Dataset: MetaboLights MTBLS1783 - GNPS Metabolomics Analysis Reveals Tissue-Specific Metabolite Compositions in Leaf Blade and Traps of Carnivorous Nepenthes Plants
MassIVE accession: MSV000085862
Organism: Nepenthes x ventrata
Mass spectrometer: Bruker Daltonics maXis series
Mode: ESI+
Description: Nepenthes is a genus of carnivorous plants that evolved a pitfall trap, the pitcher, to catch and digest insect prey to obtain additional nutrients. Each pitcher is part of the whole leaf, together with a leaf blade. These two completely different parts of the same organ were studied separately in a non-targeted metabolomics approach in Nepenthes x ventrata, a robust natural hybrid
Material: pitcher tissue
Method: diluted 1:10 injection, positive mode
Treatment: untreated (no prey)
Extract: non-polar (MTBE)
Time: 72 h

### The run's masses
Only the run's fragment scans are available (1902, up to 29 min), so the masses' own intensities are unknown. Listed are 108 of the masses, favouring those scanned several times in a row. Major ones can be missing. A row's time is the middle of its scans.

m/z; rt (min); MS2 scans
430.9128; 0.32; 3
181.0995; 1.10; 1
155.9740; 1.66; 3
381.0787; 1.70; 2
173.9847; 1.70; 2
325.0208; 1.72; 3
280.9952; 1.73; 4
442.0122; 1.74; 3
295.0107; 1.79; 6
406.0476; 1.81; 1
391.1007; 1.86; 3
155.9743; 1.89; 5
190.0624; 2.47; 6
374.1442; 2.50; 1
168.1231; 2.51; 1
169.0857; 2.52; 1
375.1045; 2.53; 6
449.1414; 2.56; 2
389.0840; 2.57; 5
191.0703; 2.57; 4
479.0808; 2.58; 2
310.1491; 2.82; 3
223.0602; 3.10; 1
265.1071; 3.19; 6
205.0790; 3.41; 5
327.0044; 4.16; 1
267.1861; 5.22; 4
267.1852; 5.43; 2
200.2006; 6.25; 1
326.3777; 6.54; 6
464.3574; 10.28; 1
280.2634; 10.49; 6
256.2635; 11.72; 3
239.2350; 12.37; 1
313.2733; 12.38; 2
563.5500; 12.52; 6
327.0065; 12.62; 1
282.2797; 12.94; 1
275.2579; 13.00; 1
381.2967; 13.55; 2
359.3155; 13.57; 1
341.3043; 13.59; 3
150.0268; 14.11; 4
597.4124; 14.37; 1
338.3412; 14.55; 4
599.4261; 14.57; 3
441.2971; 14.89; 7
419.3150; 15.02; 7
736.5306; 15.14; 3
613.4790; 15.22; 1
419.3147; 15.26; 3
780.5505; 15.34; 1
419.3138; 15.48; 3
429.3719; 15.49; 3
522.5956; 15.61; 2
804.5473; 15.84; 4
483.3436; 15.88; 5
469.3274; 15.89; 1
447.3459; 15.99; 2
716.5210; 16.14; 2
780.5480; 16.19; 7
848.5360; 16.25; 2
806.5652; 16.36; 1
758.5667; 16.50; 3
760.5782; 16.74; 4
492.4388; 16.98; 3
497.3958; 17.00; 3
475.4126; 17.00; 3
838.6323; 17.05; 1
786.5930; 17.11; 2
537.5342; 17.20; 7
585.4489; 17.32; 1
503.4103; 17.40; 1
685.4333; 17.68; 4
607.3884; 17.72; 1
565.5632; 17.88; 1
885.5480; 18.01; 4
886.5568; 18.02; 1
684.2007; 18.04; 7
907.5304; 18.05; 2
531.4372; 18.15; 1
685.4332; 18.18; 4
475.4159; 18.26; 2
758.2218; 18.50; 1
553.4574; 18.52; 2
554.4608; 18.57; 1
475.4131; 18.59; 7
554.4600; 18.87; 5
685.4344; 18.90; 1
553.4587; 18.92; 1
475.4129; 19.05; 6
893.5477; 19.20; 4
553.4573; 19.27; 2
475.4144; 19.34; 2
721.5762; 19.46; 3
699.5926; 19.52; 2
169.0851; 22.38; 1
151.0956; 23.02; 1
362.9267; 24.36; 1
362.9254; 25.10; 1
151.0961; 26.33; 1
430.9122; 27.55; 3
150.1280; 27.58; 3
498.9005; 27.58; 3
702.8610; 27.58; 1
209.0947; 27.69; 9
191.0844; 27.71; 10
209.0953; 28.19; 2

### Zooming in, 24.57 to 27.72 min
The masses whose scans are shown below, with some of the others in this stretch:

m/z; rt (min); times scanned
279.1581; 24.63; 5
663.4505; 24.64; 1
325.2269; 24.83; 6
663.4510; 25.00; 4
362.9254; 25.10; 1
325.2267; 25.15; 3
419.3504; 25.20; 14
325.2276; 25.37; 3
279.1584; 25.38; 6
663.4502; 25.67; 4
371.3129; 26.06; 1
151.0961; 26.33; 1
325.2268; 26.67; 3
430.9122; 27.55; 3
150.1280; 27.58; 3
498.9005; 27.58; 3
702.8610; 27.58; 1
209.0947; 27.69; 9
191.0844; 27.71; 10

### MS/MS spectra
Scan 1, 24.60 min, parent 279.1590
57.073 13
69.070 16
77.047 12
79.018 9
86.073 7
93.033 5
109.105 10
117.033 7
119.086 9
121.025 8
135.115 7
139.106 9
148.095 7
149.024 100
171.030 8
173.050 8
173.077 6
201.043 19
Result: Likely formula C16H22O4 ([M+H]+, ion C16H23O4+).
Peak assignments: 149.024 C8H5O3+ (C8H18O lost) | 135.115 C10H15+ (C6H8O4 lost) | 119.086 C9H11+ (C7H12O4 lost) | 117.033 C8H5O+ (C8H18O3 lost) | 93.033 C6H5O+ (C10H18O3 lost) | 79.018 C5H3O+ | 69.070 C5H9+
Candidates for C16H22O4 [M+H]+, with the chance of each: Octyl hydrogen phthalate, CCCCCCCCOC(=O)c1ccccc1C(=O)O 0.28 | Diisobutyl phthalate, CC(C)COC(=O)c1ccccc1C(=O)OCC(C)C 0.07 | Dibutyl phthalate, CCCCOC(=O)c1ccccc1C(=O)OCCCC 0.04 | Butyl isobutyl phthalate, CCCCOC(=O)c1ccccc1C(=O)OCC(C)C 0.03 | not listed 0.58

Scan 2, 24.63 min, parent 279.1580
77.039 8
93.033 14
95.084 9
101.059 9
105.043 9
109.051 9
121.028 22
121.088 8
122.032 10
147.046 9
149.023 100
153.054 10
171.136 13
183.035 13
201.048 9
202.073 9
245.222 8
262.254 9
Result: Likely formula C16H22O4 ([M+H]+, ion C16H23O4+).
Peak assignments: 153.054 C8H9O3+ (C8H14O lost) | 149.023 C8H5O3+ (C8H18O lost) | 121.028 C7H5O2+ (C9H18O2 lost) | 101.059 C5H9O2+ (C11H14O2 lost) | 95.084 C7H11+ (C9H12O4 lost) | 93.033 C6H5O+ (C10H18O3 lost) | 77.039 C6H5+
Candidates for C16H22O4 [M+H]+, with the chance of each: Octyl hydrogen phthalate, CCCCCCCCOC(=O)c1ccccc1C(=O)O 0.25 | Diisobutyl phthalate, CC(C)COC(=O)c1ccccc1C(=O)OCC(C)C 0.04 | not listed 0.71

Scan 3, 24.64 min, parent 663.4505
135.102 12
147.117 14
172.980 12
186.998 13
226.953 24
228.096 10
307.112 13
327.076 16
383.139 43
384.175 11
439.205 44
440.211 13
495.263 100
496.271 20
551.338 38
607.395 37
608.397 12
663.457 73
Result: Likely formula C42H63O4P ([M+H]+, ion C42H64O4P+).
Peak assignments: 663.457 C42H64O4P+ (precursor) | 496.271 C30H41O4P+• | 495.263 C30H40O4P+ (C12H24 lost) | 439.205 C26H32O4P+ | 383.139 C22H24O4P+ | 327.076 C18H16O4P+ | 307.112 C23H15O+ | 147.117 C11H15+
Candidates for C42H63O4P [M+H]+, with the chance of each: Tris(2,4-di-tert-butylphenyl)phosphate, CC(C)(C)c1ccc(OP(=O)(Oc2ccc(C(C)(C)C)cc2C(C)(C)C)Oc2ccc(C(C)(C)C)cc2C(C)(C)C)c(C(C)(C)C)c1 0.14 | tris(2,3-ditert-butylphenyl) phosphate, CC(C)(C)c1cccc(OP(=O)(Oc2cccc(C(C)(C)C)c2C(C)(C)C)Oc2cccc(C(C)(C)C)c2C(C)(C)C)c1C(C)(C)C 0.04 | tris(2,5-ditert-butylphenyl) phosphate, CC(C)(C)c1ccc(C(C)(C)C)c(OP(=O)(Oc2cc(C(C)(C)C)ccc2C(C)(C)C)Oc2cc(C(C)(C)C)ccc2C(C)(C)C)c1 0.04 | tris(2,6-ditert-butylphenyl) phosphate, CC(C)(C)c1cccc(C(C)(C)C)c1OP(=O)(Oc1c(C(C)(C)C)cccc1C(C)(C)C)Oc1c(C(C)(C)C)cccc1C(C)(C)C 0.03 | not listed 0.75

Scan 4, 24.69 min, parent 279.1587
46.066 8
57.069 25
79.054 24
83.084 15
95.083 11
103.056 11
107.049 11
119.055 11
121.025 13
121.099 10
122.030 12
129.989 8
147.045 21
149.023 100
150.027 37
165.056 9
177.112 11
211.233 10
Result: Likely formula C16H22O4 ([M+H]+, ion C16H23O4+). Class: Benzene and substituted derivatives.
Peak assignments: 149.023 C8H5O3+ (C8H18O lost) | 107.049 C7H7O+ (C9H16O3 lost) | 79.054 C6H7+ | 57.069 C4H9+
Candidates for C16H22O4 [M+H]+, with the chance of each: Dibutyl phthalate, CCCCOC(=O)c1ccccc1C(=O)OCCCC 0.20 | Diisobutyl phthalate, CC(C)COC(=O)c1ccccc1C(=O)OCC(C)C 0.05 | Octyl hydrogen phthalate, CCCCCCCCOC(=O)c1ccccc1C(=O)O 0.03 | Butyl isobutyl phthalate, CCCCOC(=O)c1ccccc1C(=O)OCC(C)C 0.03 | not listed 0.69

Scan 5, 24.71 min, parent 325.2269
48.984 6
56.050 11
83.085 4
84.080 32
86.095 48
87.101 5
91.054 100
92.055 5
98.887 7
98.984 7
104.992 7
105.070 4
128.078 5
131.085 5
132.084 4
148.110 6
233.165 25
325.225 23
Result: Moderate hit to Denatonium, c1(NC(=O)C[N+](CC)(CC)Cc2ccccc2)c(C)cccc1C; C21H29N2O as [M]+. The formula is firmer than the structure.
Peak assignments: 325.225 C21H29N2O+ (precursor) | 233.165 C14H21N2O+ (C7H8 lost) | 91.054 C7H7+ | 86.095 C5H12N+ | 84.080 C5H10N+ | 56.050 C3H6N+

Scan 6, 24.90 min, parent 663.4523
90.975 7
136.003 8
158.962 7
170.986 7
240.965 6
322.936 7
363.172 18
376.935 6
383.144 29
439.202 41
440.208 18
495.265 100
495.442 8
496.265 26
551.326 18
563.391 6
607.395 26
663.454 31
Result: Likely formula C42H63O4P ([M+H]+, ion C42H64O4P+).
Peak assignments: 663.454 C42H64O4P+ (precursor) | 551.326 C34H48O4P+ (C8H16 lost) | 495.265 C30H40O4P+ (C12H24 lost) | 439.202 C26H32O4P+
Candidates for C42H63O4P [M+H]+, with the chance of each: Tris(2,4-di-tert-butylphenyl)phosphate, CC(C)(C)c1ccc(OP(=O)(Oc2ccc(C(C)(C)C)cc2C(C)(C)C)Oc2ccc(C(C)(C)C)cc2C(C)(C)C)c(C(C)(C)C)c1 0.33 | CC(C)(C)c1cc(OP(=O)(Oc2ccc(C(C)(C)C)cc2C(C)(C)C)Oc2ccc(C(C)(C)C)cc2C(C)(C)C)cc(C(C)(C)C)c1 0.06 | tris(2,3-ditert-butylphenyl) phosphate, CC(C)(C)c1cccc(OP(=O)(Oc2cccc(C(C)(C)C)c2C(C)(C)C)Oc2cccc(C(C)(C)C)c2C(C)(C)C)c1C(C)(C)C 0.05 | tris(2,5-ditert-butylphenyl) phosphate, CC(C)(C)c1ccc(C(C)(C)C)c(OP(=O)(Oc2cc(C(C)(C)C)ccc2C(C)(C)C)Oc2cc(C(C)(C)C)ccc2C(C)(C)C)c1 0.05 | tris(2,6-ditert-butylphenyl) phosphate, CC(C)(C)c1cccc(C(C)(C)C)c1OP(=O)(Oc1c(C(C)(C)C)cccc1C(C)(C)C)Oc1c(C(C)(C)C)cccc1C(C)(C)C 0.04 | not listed 0.47

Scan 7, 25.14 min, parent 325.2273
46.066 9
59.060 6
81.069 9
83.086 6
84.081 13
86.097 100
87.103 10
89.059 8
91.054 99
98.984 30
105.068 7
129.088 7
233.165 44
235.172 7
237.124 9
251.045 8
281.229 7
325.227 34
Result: Level 3: C21H29N2O | [M]+ | Denatonium or isomer | CC[N+](CC)(CC(=O)Nc1c(C)cccc1C)Cc1ccccc1.
Peak assignments: 325.227 C21H29N2O+ (precursor) | 233.165 C14H21N2O+ (C7H8 lost) | 91.054 C7H7+ | 86.097 C5H12N+ | 84.081 C5H10N+

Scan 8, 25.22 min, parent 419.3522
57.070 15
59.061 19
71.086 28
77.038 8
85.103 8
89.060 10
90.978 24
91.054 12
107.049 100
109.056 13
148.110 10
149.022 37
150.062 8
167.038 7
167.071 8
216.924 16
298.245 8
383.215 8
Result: Likely formula C27H46O3 ([M+H]+, ion C27H47O3+).
Peak assignments: 107.049 C7H7O+ | 91.054 C7H7+ | 77.038 C6H5+ | 71.086 C5H11+ | 57.070 C4H9+
Candidates for C27H46O3 [M+H]+, with the chance of each: octadecyl 3-(4-hydroxyphenyl)propanoate, CCCCCCCCCCCCCCCCCCOC(=O)CCc1ccc(O)cc1 0.33 | 3-(4-octadecoxyphenyl)propanoic acid, CCCCCCCCCCCCCCCCCCOc1ccc(CCC(=O)O)cc1 0.04 | not listed 0.63

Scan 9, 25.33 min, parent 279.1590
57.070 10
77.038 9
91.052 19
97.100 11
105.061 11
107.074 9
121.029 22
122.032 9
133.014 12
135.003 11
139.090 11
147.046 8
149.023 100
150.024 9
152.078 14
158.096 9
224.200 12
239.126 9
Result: Likely formula C16H22O4 ([M+H]+, ion C16H23O4+). Class: Benzene and substituted derivatives.
Peak assignments: 239.126 C13H19O4+ (C3H4 lost) | 149.023 C8H5O3+ (C8H18O lost) | 121.029 C7H5O2+ (C9H18O2 lost) | 97.100 C7H13+ (C9H10O4 lost) | 77.038 C6H5+ | 57.070 C4H9+
Candidates for C16H22O4 [M+H]+, with the chance of each: Dibutyl phthalate, CCCCOC(=O)c1ccccc1C(=O)OCCCC 0.26 | Diisobutyl phthalate, CC(C)COC(=O)c1ccccc1C(=O)OCC(C)C 0.08 | Octyl hydrogen phthalate, CCCCCCCCOC(=O)c1ccccc1C(=O)O 0.04 | not listed 0.62

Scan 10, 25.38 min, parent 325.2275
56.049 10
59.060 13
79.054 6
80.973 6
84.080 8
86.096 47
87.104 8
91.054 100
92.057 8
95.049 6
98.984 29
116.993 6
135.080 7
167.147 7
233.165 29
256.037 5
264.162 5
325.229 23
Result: Tentative: Denatonium (C21H29N2O, [M]+), CC[N+](CC)(CC(=O)Nc1c(C)cccc1C)Cc1ccccc1, or a close isomer.
Peak assignments: 325.229 C21H29N2O+ (precursor) | 233.165 C14H21N2O+ (C7H8 lost) | 91.054 C7H7+ | 86.096 C5H12N+ | 84.080 C5H10N+ | 56.049 C3H6N+

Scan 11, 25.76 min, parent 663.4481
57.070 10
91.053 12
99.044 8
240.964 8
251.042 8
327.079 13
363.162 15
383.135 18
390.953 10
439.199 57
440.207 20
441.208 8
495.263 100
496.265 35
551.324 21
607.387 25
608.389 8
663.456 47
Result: Ion formula C42H64O4P+; adduct and structure open.
Peak assignments: 663.456 C42H64O4P+ (precursor) | 607.387 C38H56O4P+ (C4H8 lost) | 551.324 C34H48O4P+ (C8H16 lost) | 495.263 C30H40O4P+ (C12H24 lost) | 440.207 C26H33O4P+• | 439.199 C26H32O4P+ | 91.053 C7H7+ | 57.070 C4H9+
Candidates for C42H63O4P [M+H]+, with the chance of each: Tris(2,4-di-tert-butylphenyl)phosphate, CC(C)(C)c1ccc(OP(=O)(Oc2ccc(C(C)(C)C)cc2C(C)(C)C)Oc2ccc(C(C)(C)C)cc2C(C)(C)C)c(C(C)(C)C)c1 0.21 | tris(2,6-ditert-butylphenyl) phosphate, CC(C)(C)c1cccc(C(C)(C)C)c1OP(=O)(Oc1c(C(C)(C)C)cccc1C(C)(C)C)Oc1c(C(C)(C)C)cccc1C(C)(C)C 0.07 | tris(2,3-ditert-butylphenyl) phosphate, CC(C)(C)c1cccc(OP(=O)(Oc2cccc(C(C)(C)C)c2C(C)(C)C)Oc2cccc(C(C)(C)C)c2C(C)(C)C)c1C(C)(C)C 0.04 | not listed 0.68

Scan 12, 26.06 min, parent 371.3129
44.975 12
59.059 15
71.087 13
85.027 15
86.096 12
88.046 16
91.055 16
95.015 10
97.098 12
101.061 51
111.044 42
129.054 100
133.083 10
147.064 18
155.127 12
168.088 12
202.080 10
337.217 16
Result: Small ions: 86.096 C5H12N+, 59.059 C2H7N2+.

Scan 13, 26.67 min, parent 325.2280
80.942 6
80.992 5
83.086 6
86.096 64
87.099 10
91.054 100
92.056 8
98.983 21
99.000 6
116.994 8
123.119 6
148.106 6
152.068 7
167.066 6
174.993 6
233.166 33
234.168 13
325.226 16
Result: Tentatively Denatonium, CC[N+](CC)(CC(=O)Nc1c(C)cccc1C)Cc1ccccc1 (C21H29N2O, [M]+). This scan alone may not settle the call.
Peak assignments: 325.226 C21H29N2O+ (precursor) | 91.054 C7H7+ | 86.096 C5H12N+ | 83.086 C6H11+
Candidates for C21H29N2O [M]+, with the chance of each: Denatonium, CC[N+](CC)(CC(=O)Nc1c(C)cccc1C)Cc1ccccc1 0.64 | not listed 0.36

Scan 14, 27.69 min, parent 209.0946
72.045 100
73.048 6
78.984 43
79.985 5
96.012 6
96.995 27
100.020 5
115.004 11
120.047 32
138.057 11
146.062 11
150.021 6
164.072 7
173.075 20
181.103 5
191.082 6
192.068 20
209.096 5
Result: Likely formula C7H16N2O3S ([M+H]+, ion C7H17N2O3S+).
Peak assignments: 209.096 C7H17N2O3S+ (precursor) | 192.068 C7H14NO3S+ (NH3 lost) | 173.075 C7H13N2OS+ (2 H2O lost) | 164.072 C6H14NO2S+ (CH3NO lost) | 150.021 C4H8NO3S+ (C3H9N lost) | 146.062 C6H12NOS+ (CH5NO2 lost) | 138.057 C4H12NO2S+ (C3H5NO lost) | 120.047 C4H10NOS+ (C3H7NO2 lost) | 100.020 C4H6NS+ | 96.995 CH5O3S+ (C6H12N2 lost) | 96.012 CH6NO2S+ (C6H11NO lost) | 78.984 CH3O2S+ (C6H14N2O lost) | 72.045 C3H6NO+ (C4H11NO2S lost)

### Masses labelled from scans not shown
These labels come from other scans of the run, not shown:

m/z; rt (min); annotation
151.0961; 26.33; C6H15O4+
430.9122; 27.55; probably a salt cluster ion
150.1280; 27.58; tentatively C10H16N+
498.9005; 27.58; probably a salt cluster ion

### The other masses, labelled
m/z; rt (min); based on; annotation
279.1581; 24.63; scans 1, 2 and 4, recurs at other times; probably C16H22O4 [M+H]+ (perhaps background, or a peak's tail)
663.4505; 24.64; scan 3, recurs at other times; probably C42H63O4P [M+H]+ (perhaps background, or a peak's tail)
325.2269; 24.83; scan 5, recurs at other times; tentatively Denatonium or an isomer, C21H29N2O [M]+, usually a lab contaminant (perhaps background, or a peak's tail)
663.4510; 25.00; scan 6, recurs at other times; probably C42H63O4P [M+H]+ (perhaps background, or a peak's tail)
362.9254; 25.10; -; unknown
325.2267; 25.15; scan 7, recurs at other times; tentatively Denatonium or an isomer, C21H29N2O [M]+, usually a lab contaminant (perhaps background, or a peak's tail)
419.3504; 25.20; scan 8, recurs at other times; probably C27H46O3 [M+H]+ (perhaps background, or a peak's tail)
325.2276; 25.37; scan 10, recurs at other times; tentatively Denatonium or an isomer, C21H29N2O [M]+, usually a lab contaminant (perhaps background, or a peak's tail)
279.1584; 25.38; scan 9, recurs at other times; probably C16H22O4 [M+H]+ (perhaps background, or a peak's tail)
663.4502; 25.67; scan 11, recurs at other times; C42H64O4P+ (perhaps background, or a peak's tail)
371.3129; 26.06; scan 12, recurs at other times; unknown (perhaps background, or a peak's tail)
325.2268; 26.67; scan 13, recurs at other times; tentatively Denatonium, C21H29N2O [M]+, usually a lab contaminant (perhaps background, or a peak's tail)
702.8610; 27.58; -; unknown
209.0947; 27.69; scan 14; probably C7H16N2O3S [M+H]+
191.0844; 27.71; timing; probably [M+H-H2O]+ of the molecule that gives 209.0947 (C7H16N2O3S)

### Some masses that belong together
- At 27.69 min, 2 masses probably come from one molecule, C7H16N2O3S: 209.0947 [M+H]+ and 191.0844 [M+H-H2O]+.